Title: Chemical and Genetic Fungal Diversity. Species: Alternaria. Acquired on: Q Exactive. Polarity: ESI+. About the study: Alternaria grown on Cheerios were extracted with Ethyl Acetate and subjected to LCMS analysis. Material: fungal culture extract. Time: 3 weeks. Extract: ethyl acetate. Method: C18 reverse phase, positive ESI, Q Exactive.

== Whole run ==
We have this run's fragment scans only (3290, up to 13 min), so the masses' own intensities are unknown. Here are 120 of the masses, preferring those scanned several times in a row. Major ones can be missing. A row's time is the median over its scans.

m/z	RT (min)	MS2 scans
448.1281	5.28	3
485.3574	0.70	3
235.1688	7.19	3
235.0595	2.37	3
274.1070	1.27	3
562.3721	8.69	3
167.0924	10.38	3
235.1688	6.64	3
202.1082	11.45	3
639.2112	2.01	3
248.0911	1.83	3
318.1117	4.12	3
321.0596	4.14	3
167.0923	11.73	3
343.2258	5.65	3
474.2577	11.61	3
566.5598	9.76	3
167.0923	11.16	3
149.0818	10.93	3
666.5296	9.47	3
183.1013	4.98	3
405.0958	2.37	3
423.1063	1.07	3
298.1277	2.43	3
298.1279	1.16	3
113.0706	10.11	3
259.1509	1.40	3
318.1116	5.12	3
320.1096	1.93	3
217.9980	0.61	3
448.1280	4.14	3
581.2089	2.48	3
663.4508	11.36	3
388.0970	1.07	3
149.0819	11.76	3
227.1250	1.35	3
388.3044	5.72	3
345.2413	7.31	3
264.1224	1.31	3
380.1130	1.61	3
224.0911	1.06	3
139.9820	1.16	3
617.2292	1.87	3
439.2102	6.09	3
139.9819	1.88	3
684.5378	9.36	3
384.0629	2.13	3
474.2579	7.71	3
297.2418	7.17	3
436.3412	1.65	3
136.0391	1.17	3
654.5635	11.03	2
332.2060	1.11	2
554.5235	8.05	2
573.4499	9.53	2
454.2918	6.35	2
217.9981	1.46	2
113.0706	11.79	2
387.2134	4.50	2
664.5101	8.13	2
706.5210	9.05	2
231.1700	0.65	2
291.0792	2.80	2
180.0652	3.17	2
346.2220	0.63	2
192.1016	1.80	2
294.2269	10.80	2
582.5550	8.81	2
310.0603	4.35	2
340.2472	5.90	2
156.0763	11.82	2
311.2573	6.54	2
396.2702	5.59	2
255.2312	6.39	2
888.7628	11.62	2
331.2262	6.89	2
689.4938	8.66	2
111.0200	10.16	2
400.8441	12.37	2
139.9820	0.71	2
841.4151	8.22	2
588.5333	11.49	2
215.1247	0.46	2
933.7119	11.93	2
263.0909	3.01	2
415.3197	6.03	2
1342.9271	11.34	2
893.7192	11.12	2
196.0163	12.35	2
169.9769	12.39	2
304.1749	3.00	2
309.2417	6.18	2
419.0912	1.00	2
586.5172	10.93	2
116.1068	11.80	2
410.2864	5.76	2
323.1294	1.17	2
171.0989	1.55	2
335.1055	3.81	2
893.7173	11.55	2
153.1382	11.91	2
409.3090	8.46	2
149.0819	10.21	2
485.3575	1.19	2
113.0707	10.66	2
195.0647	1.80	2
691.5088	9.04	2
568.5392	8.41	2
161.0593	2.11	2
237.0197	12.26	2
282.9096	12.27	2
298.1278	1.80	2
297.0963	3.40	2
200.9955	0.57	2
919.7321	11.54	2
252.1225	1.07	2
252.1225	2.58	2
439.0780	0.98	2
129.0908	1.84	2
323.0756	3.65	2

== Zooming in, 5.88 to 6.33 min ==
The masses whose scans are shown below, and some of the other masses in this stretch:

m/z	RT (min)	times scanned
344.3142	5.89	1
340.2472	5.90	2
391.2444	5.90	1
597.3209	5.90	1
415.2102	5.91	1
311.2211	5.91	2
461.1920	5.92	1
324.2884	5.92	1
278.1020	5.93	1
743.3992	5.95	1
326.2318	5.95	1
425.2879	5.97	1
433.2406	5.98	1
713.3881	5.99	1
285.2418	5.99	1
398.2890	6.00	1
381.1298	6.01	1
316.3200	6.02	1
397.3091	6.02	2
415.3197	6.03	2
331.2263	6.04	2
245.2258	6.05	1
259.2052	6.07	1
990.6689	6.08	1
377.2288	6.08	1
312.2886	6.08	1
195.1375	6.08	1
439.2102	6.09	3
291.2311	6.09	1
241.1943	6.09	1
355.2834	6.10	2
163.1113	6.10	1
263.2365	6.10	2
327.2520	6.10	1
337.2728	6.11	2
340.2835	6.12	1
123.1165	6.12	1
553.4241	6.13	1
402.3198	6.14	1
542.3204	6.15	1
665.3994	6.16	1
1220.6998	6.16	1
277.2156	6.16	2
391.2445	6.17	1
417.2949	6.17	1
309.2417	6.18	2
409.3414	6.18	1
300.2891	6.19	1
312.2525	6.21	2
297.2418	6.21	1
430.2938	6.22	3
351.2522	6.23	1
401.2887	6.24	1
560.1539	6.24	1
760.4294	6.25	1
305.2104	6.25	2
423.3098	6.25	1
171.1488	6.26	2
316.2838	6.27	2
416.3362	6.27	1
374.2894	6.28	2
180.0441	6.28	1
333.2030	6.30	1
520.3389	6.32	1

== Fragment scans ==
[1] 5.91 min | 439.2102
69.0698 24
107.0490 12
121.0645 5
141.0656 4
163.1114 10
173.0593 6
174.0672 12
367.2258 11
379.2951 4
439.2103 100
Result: Likely formula C26H30O6 ([M+H]+, ion C26H31O6+).
Assigned peaks:
- 69.0698 C5H9+
- 107.0490 C7H7O+
- 121.0645 C8H9O+
- 163.1114 C11H15O+
- 173.0593 C11H9O2+
- 174.0672 C11H10O2+•
- 367.2258 C24H31O3+ loss of C2O3
- 439.2103 C26H31O6+ (precursor)
Structure candidates for C26H30O6 [M+H]+, most likely first:
- CCC(C)C=CC=CC=CC(=O)C=C(O)C1=C2CC3=C(COC(C)C3)C(=O)C2(C)OC1=O (in silico) 10%
- other 90%

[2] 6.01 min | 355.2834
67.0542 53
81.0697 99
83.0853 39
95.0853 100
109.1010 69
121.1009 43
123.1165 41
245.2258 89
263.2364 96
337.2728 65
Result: Composition C21H39O4+; not identified further.
Assigned peaks:
- 67.0542 C5H7+
- 81.0697 C6H9+
- 83.0853 C6H11+
- 95.0853 C7H11+
- 109.1010 C8H13+
- 123.1165 C9H15+
- 245.2258 C18H29+
- 263.2364 C18H31O+ loss of C3H8O3
- 337.2728 C21H37O3+ loss of H2O

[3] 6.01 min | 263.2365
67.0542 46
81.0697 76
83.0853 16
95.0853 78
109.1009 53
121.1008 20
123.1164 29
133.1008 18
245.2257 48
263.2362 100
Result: Composition C18H31O+; not identified further. Class: Fatty Acyls.
Assigned peaks:
- 67.0542 C5H7+
- 81.0697 C6H9+
- 83.0853 C6H11+
- 95.0853 C7H11+
- 109.1009 C8H13+
- 123.1164 C9H15+
- 133.1008 C10H13+
- 245.2257 C18H29+ loss of H2O
- 263.2362 C18H31O+ (precursor)

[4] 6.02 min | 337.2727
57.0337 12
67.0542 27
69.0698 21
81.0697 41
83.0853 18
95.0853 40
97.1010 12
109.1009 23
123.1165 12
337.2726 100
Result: Composition C21H37O3+; not identified further.
Assigned peaks:
- 57.0337 C3H5O+
- 67.0542 C5H7+
- 69.0698 C5H9+
- 81.0697 C6H9+
- 83.0853 C6H11+
- 95.0853 C7H11+
- 97.1010 C7H13+
- 109.1009 C8H13+
- 123.1165 C9H15+
- 337.2726 C21H37O3+ (precursor)

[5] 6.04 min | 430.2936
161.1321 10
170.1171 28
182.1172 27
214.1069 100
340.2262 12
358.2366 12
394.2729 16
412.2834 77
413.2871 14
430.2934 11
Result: C26H39NO4, [M+H]+, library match (level 2). SMILES n1(C)c(O)c(C(=O)C2C3C(C)CC(C)CC3C=CC2C2(C)OC2C)c(O)c1C(C)CC.
Assigned peaks:
- 161.1321 C12H17+
- 170.1171 C9H16NO2+ from *c1c(O)c(C(C)CC)n(C)c1O
- 182.1172 C10H16NO2+
- 214.1069 C10H16NO4+
- 340.2262 C22H30NO2+ loss of C4H10O2
- 358.2366 C22H32NO3+ from *C1C=CC2CC(C)CC(C)C2C1C(=O)c1c(O)c(C(C)CC)n(C)c1O
- 394.2729 C26H36NO2+ loss of 2 H2O
- 412.2834 C26H38NO3+ loss of H2O
- 430.2934 C26H40NO4+ (precursor)

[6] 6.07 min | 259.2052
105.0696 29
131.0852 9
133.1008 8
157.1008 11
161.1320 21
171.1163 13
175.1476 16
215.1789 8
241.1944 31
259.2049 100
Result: Composition C18H27O+; not identified further.
Assigned peaks:
- 105.0696 C8H9+
- 131.0852 C10H11+
- 133.1008 C10H13+
- 157.1008 C12H13+
- 161.1320 C12H17+ loss of C6H10O
- 171.1163 C13H15+ loss of C5H12O
- 175.1476 C13H19+ loss of C5H8O
- 215.1789 C16H23+ loss of C2H4O
- 241.1944 C18H25+ loss of H2O
- 259.2049 C18H27O+ (precursor)

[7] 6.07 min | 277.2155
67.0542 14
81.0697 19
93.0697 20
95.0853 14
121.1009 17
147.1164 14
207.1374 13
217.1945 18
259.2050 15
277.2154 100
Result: Composition C18H29O2+; not identified further. Possibly formed in the source.
Assigned peaks:
- 67.0542 C5H7+
- 81.0697 C6H9+
- 93.0697 C7H9+
- 95.0853 C7H11+
- 147.1164 C11H15+
- 207.1374 C13H19O2+ loss of C5H10
- 217.1945 C16H25+ loss of C2H4O2
- 259.2050 C18H27O+ loss of H2O
- 277.2154 C18H29O2+ (precursor)

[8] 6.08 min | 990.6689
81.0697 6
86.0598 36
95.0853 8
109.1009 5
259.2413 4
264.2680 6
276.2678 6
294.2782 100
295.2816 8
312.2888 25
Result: By mass alone: 109.1009 C8H13+, 95.0853 C7H11+, 86.0598 C4H8NO+, 81.0697 C6H9+. Formula: undetermined. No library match.

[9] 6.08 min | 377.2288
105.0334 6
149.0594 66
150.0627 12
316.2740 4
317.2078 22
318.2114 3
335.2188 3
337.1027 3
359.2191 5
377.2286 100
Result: Likely formula C20H34O5 ([M+Na]+, ion C20H34NaO5+).
Assigned peaks:
- 105.0334 C7H5O+
- 149.0594 C9H9O2+
- 317.2078 C18H30NaO3+ loss of C2H4O2
- 335.2188 C18H32NaO4+ loss of C2H2O
- 359.2191 C20H32NaO4+ loss of H2O
- 377.2286 C20H34NaO5+ (precursor)

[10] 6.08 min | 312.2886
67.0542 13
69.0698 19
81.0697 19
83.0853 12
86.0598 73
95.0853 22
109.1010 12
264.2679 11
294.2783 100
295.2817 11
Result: Composition C19H38NO2+; not identified further.
Assigned peaks:
- 67.0542 C5H7+
- 69.0698 C5H9+
- 81.0697 C6H9+
- 83.0853 C6H11+
- 86.0598 C4H8NO+
- 95.0853 C7H11+
- 109.1010 C8H13+
- 264.2679 C18H34N+ loss of CH4O2
- 294.2783 C19H36NO+ loss of H2O

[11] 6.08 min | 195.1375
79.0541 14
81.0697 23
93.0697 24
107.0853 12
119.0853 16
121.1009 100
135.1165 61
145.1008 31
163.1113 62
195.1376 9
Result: Composition C12H19O2+; not identified further.
Assigned peaks:
- 79.0541 C6H7+
- 81.0697 C6H9+
- 93.0697 C7H9+
- 107.0853 C8H11+ loss of C4H8O2
- 119.0853 C9H11+ loss of C3H8O2
- 135.1165 C10H15+ loss of C2H4O2
- 145.1008 C11H13+
- 163.1113 C11H15O+ loss of CH4O
- 195.1376 C12H19O2+ (precursor)

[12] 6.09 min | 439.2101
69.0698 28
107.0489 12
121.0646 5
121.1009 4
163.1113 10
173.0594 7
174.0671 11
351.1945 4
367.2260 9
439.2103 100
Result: Likely formula C26H30O6 ([M+H]+, ion C26H31O6+).
Assigned peaks:
- 69.0698 C5H9+
- 107.0489 C7H7O+
- 121.0646 C8H9O+
- 163.1113 C11H15O+
- 173.0594 C11H9O2+
- 174.0671 C11H10O2+•
- 351.1945 C23H27O3+ loss of C3H4O3
- 367.2260 C24H31O3+ loss of C2O3
- 439.2103 C26H31O6+ (precursor)
Structure candidates for C26H30O6 [M+H]+, most likely first:
- CCC(C)C=CC=CC=CC(=O)C=C(O)C1=C2CC3=C(COC(C)C3)C(=O)C2(C)OC1=O (in silico) 10%
- other 90%

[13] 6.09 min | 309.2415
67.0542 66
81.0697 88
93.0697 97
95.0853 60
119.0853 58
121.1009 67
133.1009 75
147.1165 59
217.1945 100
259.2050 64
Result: Composition C19H33O3+; not identified further.
Assigned peaks:
- 67.0542 C5H7+
- 81.0697 C6H9+
- 93.0697 C7H9+
- 95.0853 C7H11+
- 119.0853 C9H11+
- 133.1009 C10H13+
- 147.1165 C11H15+
- 217.1945 C16H25+ loss of C3H8O3
- 259.2050 C18H27O+

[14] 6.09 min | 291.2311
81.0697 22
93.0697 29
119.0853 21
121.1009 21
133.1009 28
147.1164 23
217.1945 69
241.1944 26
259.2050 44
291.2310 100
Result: Composition C19H31O2+; not identified further.
Assigned peaks:
- 81.0697 C6H9+
- 93.0697 C7H9+
- 119.0853 C9H11+
- 133.1009 C10H13+
- 147.1164 C11H15+
- 217.1945 C16H25+ loss of C3H6O2
- 241.1944 C18H25+
- 259.2050 C18H27O+ loss of CH4O
- 291.2310 C19H31O2+ (precursor)

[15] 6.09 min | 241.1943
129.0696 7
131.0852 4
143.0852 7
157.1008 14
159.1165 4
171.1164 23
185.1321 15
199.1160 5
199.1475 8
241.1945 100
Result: Composition C18H25+; not identified further.
Assigned peaks:
- 129.0696 C10H9+
- 131.0852 C10H11+
- 143.0852 C11H11+ loss of C7H14
- 157.1008 C12H13+ loss of C6H12
- 159.1165 C12H15+ loss of C6H10
- 171.1164 C13H15+ loss of C5H10
- 185.1321 C14H17+ loss of C4H8
- 199.1475 C15H19+ loss of C3H6
- 241.1945 C18H25+ (precursor)

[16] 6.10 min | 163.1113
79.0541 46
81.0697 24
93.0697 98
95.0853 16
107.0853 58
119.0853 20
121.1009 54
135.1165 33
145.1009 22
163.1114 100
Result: Composition C11H15O+; not identified further.
Assigned peaks:
- 79.0541 C6H7+ loss of C5H8O
- 81.0697 C6H9+ loss of C5H6O
- 93.0697 C7H9+ loss of C4H6O
- 95.0853 C7H11+ loss of C4H4O
- 107.0853 C8H11+ loss of C3H4O
- 119.0853 C9H11+ loss of C2H4O
- 135.1165 C10H15+ loss of CO
- 145.1009 C11H13+ loss of H2O
- 163.1114 C11H15O+ (precursor)

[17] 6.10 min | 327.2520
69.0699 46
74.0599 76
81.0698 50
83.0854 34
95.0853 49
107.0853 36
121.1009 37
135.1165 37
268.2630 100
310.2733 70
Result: Composition C19H35O4+; not identified further.
Assigned peaks:
- 69.0699 C5H9+
- 81.0698 C6H9+
- 83.0854 C6H11+
- 95.0853 C7H11+
- 107.0853 C8H11+
- 135.1165 C10H15+
Structure candidates for C19H34O4 [M+H]+, most likely first:
- Avocadyne Acetate, C#CCCCCCCCCCCCC(O)CC(O)COC(C)=O 12%
- other 88%

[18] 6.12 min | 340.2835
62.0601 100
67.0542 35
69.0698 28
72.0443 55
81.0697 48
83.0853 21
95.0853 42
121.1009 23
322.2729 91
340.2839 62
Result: Likely formula C20H37NO3 ([M+H]+, ion C20H38NO3+).
Assigned peaks:
- 62.0601 C2H8NO+
- 67.0542 C5H7+
- 69.0698 C5H9+
- 72.0443 C3H6NO+
- 81.0697 C6H9+
- 83.0853 C6H11+
- 95.0853 C7H11+
- 322.2729 C20H36NO2+ loss of H2O
- 340.2839 C20H38NO3+ (precursor)

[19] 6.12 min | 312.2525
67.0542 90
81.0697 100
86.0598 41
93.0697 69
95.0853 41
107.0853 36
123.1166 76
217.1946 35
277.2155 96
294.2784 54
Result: Composition C18H34NO3+; not identified further.
Assigned peaks:
- 67.0542 C5H7+
- 81.0697 C6H9+
- 93.0697 C7H9+
- 95.0853 C7H11+
- 107.0853 C8H11+
- 123.1166 C9H15+
- 217.1946 C16H25+
- 277.2155 C18H29O2+ loss of H2O + NH3

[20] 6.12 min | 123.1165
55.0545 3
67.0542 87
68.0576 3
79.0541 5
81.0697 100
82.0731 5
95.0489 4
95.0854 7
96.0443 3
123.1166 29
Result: Composition C9H15+; not identified further. Possibly formed in the source.
Assigned peaks:
- 67.0542 C5H7+ loss of C4H8
- 79.0541 C6H7+ loss of C3H8
- 81.0697 C6H9+ loss of C3H6
- 95.0854 C7H11+ loss of C2H4
- 123.1166 C9H15+ (precursor)

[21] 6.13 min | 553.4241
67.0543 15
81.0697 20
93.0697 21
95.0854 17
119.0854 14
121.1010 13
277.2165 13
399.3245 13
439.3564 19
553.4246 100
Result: Composition C36H57O4+; not identified further.
Assigned peaks:
- 67.0543 C5H7+
- 81.0697 C6H9+
- 93.0697 C7H9+
- 95.0854 C7H11+
- 119.0854 C9H11+
- 277.2165 C18H29O2+
- 399.3245 C27H43O2+
- 439.3564 C30H47O2+
- 553.4246 C36H57O4+ (precursor)

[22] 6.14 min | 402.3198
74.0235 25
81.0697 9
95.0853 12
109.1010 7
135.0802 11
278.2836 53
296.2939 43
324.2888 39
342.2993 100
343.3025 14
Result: Likely formula C22H43NO5 ([M+H]+, ion C22H44NO5+).
Assigned peaks:
- 74.0235 C2H4NO2+
- 81.0697 C6H9+
- 95.0853 C7H11+
- 109.1010 C8H13+
- 135.0802 C9H11O+
- 278.2836 C19H36N+
- 296.2939 C19H38NO+
- 324.2888 C20H38NO2+ loss of C2H6O3
- 342.2993 C20H40NO3+ loss of C2H4O2

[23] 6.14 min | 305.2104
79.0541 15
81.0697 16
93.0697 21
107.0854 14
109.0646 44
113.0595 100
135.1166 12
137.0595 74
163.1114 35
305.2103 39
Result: Composition C19H29O3+; not identified further.
Assigned peaks:
- 79.0541 C6H7+
- 81.0697 C6H9+
- 93.0697 C7H9+
- 107.0854 C8H11+
- 109.0646 C7H9O+
- 113.0595 C6H9O2+
- 135.1166 C10H15+
- 137.0595 C8H9O2+
- 163.1114 C11H15O+
- 305.2103 C19H29O3+ (precursor)

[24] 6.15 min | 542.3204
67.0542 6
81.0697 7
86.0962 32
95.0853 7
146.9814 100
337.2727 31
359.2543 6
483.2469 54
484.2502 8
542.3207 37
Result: Likely formula C26H50NO7P ([M+Na]+, ion C26H50NNaO7P+).
Assigned peaks:
- 67.0542 C5H7+
- 81.0697 C6H9+
- 86.0962 C5H12N+
- 95.0853 C7H11+
- 146.9814 C2H5NaO4P+
- 337.2727 C21H37O3+
- 359.2543 C21H36NaO3+
- 483.2469 C23H41NaO7P+ loss of C3H9N
- 542.3207 C26H50NNaO7P+ (precursor)

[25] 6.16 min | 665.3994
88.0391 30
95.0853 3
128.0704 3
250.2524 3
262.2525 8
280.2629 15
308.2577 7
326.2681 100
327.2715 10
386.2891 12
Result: By mass alone: 88.0391 C3H6NO2+. Tentative formulas, best first: C35H57N2O10+ 0.38. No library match.

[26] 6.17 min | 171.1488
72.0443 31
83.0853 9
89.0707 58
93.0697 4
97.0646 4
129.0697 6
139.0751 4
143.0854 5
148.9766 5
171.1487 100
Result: Likely formula C9H18N2O ([M+H]+, ion C9H19N2O+). This scan alone may not settle the call.
Assigned peaks:
- 72.0443 C3H6NO+ loss of C6H13N
- 83.0853 C6H11+ loss of C3H8N2O
- 89.0707 C3H9N2O+ loss of C6H10
- 93.0697 C7H9+
- 97.0646 C6H9O+ loss of C3H10N2
- 171.1487 C9H19N2O+ (precursor)
Structure candidates for C9H18N2O [M+H]+, most likely first:
- 3-Cyclohexyl-1,1-dimethylurea, CN(C)C(=O)NC1CCCCC1 19%
- 1-Cyclohexyl-3-ethylurea, CCNC(=O)NC1CCCCC1 5%
- other 76%

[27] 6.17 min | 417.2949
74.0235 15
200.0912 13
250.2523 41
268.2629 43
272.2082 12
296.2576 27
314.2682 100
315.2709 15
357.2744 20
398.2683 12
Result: Losses from the precursor: C2H4O2 to 357.2744. By mass alone: 74.0235 C2H4NO2+. Tentative formulas, best first: C21H41N2O6+ 0.42. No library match.

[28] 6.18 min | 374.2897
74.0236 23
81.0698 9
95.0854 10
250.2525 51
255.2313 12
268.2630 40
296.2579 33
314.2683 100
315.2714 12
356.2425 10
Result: Likely formula C20H39NO5 ([M+H]+, ion C20H40NO5+).
Assigned peaks:
- 74.0236 C2H4NO2+
- 81.0698 C6H9+
- 95.0854 C7H11+
- 250.2525 C17H32N+
- 255.2313 C16H31O2+
- 268.2630 C17H34NO+
- 296.2579 C18H34NO2+ loss of C2H6O3
- 314.2683 C18H36NO3+ loss of C2H4O2
Structure candidates for C20H39NO5 [M+H]+, most likely first:
- CCCCCCCCCCCCCC(CC(O)C(N)C(=O)O)OC(C)=O (in silico) 12%
- other 88%

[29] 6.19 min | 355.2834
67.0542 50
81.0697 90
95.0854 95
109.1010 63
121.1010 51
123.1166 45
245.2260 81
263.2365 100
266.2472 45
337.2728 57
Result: Likely formula C21H38O4 ([M+H]+, ion C21H39O4+).
Assigned peaks:
- 67.0542 C5H7+
- 81.0697 C6H9+
- 95.0854 C7H11+
- 109.1010 C8H13+
- 123.1166 C9H15+
- 245.2260 C18H29+
- 263.2365 C18H31O+ loss of C3H8O3
- 337.2728 C21H37O3+ loss of H2O

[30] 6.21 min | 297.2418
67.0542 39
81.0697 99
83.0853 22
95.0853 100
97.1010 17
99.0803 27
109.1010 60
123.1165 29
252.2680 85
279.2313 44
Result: Composition C18H33O3+; not identified further.
Assigned peaks:
- 67.0542 C5H7+
- 81.0697 C6H9+
- 83.0853 C6H11+
- 95.0853 C7H11+
- 97.1010 C7H13+
- 99.0803 C6H11O+
- 109.1010 C8H13+
- 123.1165 C9H15+
- 279.2313 C18H31O2+ loss of H2O

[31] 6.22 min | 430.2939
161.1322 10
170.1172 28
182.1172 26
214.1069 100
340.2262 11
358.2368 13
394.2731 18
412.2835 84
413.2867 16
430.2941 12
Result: Level 2: C26H39NO4 | [M+H]+ | CCC(C)c1c(O)c(C(=O)C2C3C(C)CC(C)CC3C=CC2C2(C)OC2C)c(O)n1C.
Assigned peaks:
- 161.1322 C12H17+
- 170.1172 C9H16NO2+ from *c1c(O)c(C(C)CC)n(C)c1O
- 182.1172 C10H16NO2+
- 214.1069 C10H16NO4+
- 340.2262 C22H30NO2+ loss of C4H10O2
- 358.2368 C22H32NO3+ from *C1C=CC2CC(C)CC(C)C2C1C(=O)c1c(O)c(C(C)CC)n(C)c1O
- 394.2731 C26H36NO2+ loss of 2 H2O
- 412.2835 C26H38NO3+ loss of H2O
- 430.2941 C26H40NO4+ (precursor)

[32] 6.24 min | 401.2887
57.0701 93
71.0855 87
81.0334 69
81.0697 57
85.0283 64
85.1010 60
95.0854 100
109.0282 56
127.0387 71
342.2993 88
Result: Composition C22H41O6+; not identified further.
Assigned peaks:
- 57.0701 C4H9+
- 71.0855 C5H11+
- 81.0334 C5H5O+
- 81.0697 C6H9+
- 85.0283 C4H5O2+
- 85.1010 C6H13+
- 95.0854 C7H11+
- 109.0282 C6H5O2+
- 127.0387 C6H7O3+

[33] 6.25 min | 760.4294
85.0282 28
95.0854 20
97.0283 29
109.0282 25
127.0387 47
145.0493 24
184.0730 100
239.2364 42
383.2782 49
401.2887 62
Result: By mass alone: 145.0493 C6H9O4+, 127.0387 C6H7O3+, 109.0282 C6H5O2+, 97.0283 C5H5O2+, 95.0854 C7H11+, 85.0282 C4H5O2+. Formula: undetermined. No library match.

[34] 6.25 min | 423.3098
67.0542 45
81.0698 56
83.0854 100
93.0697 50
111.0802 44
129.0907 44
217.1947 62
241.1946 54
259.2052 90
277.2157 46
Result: Likely formula C25H42O5 ([M+H]+, ion C25H43O5+).
Assigned peaks:
- 67.0542 C5H7+
- 81.0698 C6H9+
- 83.0854 C6H11+
- 93.0697 C7H9+
- 111.0802 C7H11O+
- 129.0907 C7H13O2+
- 217.1947 C16H25+
- 259.2052 C18H27O+
- 277.2157 C18H29O2+

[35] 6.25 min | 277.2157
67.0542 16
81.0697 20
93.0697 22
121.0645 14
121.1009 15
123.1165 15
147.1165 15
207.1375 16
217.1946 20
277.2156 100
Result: Composition C18H29O2+; not identified further.
Assigned peaks:
- 67.0542 C5H7+
- 81.0697 C6H9+
- 93.0697 C7H9+
- 121.0645 C8H9O+
- 123.1165 C9H15+
- 147.1165 C11H15+
- 207.1375 C13H19O2+ loss of C5H10
- 217.1946 C16H25+ loss of C2H4O2
- 277.2156 C18H29O2+ (precursor)

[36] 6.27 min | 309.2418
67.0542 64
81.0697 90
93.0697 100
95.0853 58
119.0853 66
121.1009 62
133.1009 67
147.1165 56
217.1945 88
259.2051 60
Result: Composition C19H33O3+; not identified further.
Assigned peaks:
- 67.0542 C5H7+
- 81.0697 C6H9+
- 93.0697 C7H9+
- 95.0853 C7H11+
- 119.0853 C9H11+
- 133.1009 C10H13+
- 147.1165 C11H15+
- 217.1945 C16H25+ loss of C3H8O3
- 259.2051 C18H27O+

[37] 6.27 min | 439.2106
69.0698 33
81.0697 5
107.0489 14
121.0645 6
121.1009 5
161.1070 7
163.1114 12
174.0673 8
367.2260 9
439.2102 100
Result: Composition C26H31O6+; not identified further.
Assigned peaks:
- 69.0698 C5H9+
- 81.0697 C6H9+
- 107.0489 C7H7O+
- 121.0645 C8H9O+
- 163.1114 C11H15O+
- 174.0673 C11H10O2+•
- 367.2260 C24H31O3+ loss of C2O3
- 439.2102 C26H31O6+ (precursor)

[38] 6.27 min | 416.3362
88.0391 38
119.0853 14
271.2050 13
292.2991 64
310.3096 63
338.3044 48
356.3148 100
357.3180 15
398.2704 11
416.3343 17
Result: Likely formula C23H45NO5 ([M+H]+, ion C23H46NO5+).
Assigned peaks:
- 88.0391 C3H6NO2+
- 119.0853 C9H11+
- 292.2991 C20H38N+
- 310.3096 C20H40NO+
- 338.3044 C21H40NO2+ loss of C2H6O3
- 356.3148 C21H42NO3+ loss of C2H4O2
- 416.3343 C23H46NO5+ (precursor)

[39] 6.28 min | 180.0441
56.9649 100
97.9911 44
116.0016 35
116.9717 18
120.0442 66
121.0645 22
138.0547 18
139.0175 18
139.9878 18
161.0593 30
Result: Probably not a sample metabolite as such: calcium adduct ion, CaC6H10N3O+. This scan alone may not settle the call.

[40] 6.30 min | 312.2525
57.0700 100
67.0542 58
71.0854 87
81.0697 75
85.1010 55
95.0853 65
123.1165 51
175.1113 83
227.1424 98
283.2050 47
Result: Composition C18H34NO3+; not identified further. Possibly formed in the source.
Assigned peaks:
- 57.0700 C4H9+
- 67.0542 C5H7+
- 71.0854 C5H11+
- 81.0697 C6H9+
- 85.1010 C6H13+
- 95.0853 C7H11+
- 123.1165 C9H15+

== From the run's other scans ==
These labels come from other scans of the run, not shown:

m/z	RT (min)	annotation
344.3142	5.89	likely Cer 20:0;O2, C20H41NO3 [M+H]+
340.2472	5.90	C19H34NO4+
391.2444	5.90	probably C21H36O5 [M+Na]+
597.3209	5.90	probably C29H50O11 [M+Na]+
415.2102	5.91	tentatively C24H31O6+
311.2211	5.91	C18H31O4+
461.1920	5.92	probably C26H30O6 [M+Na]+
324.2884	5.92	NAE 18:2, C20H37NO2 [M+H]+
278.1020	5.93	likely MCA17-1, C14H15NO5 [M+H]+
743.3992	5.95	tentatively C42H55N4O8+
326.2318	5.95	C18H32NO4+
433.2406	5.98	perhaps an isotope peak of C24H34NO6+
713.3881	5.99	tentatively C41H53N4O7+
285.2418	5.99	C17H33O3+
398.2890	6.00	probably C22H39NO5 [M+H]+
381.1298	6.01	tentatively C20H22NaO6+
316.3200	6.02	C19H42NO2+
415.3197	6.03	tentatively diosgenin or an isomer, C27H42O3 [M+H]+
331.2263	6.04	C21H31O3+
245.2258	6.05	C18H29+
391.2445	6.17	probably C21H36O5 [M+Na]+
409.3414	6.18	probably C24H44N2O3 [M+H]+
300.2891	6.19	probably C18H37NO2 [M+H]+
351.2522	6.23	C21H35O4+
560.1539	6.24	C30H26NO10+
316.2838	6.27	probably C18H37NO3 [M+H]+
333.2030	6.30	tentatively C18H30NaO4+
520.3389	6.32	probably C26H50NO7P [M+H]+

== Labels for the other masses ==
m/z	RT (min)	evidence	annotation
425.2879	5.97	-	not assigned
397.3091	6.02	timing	probably [M+H-H2O]+ of the molecule that gives 415.3197 (tentatively diosgenin or an isomer)
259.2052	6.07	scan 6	C18H27O+
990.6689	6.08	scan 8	not assigned
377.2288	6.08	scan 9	probably C20H34O5 [M+Na]+
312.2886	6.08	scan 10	C19H38NO2+
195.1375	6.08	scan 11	C12H19O2+
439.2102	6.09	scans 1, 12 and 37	probably C26H30O6 [M+H]+
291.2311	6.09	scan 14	C19H31O2+
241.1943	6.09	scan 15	C18H25+
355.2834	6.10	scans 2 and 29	probably C21H38O4 [M+H]+
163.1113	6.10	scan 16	C11H15O+
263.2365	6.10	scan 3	C18H31O+
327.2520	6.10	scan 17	C19H35O4+
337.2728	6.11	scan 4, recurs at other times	C21H37O3+ (perhaps background, or a peak's tail)
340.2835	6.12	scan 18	probably C20H37NO3 [M+H]+
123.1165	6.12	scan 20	C9H15+
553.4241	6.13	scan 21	C36H57O4+
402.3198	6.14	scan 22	probably C22H43NO5 [M+H]+
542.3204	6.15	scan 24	probably C26H50NO7P [M+Na]+
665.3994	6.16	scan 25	not assigned
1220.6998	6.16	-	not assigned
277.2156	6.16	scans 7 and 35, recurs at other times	C18H29O2+ (perhaps background, or a peak's tail)
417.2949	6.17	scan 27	not assigned
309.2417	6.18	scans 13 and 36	C19H33O3+
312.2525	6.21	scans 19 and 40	C18H34NO3+
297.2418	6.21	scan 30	C18H33O3+
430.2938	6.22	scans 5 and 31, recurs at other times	putatively CCC(C)c1c(O)c(C(=O)C2C3C(C)CC(C)CC3C=CC2C2(C)OC2C)c(O)n1C, C26H39NO4 [M+H]+ (perhaps background, or a peak's tail)
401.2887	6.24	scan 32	C22H41O6+
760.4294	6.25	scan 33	not assigned
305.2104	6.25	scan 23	C19H29O3+
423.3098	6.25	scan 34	probably C25H42O5 [M+H]+
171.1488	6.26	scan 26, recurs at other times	probably C9H18N2O [M+H]+ (perhaps background, or a peak's tail)
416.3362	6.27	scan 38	probably C23H45NO5 [M+H]+
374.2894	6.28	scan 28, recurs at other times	probably C20H39NO5 [M+H]+ (perhaps background, or a peak's tail)
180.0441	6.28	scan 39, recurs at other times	probably a calcium adduct ion (perhaps background, or a peak's tail)

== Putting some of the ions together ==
- At 6.03 min, 2 masses probably come from one molecule, tentatively diosgenin or an isomer (C27H42O3): 415.3197 [M+H]+ and 397.3091 [M+H-H2O]+.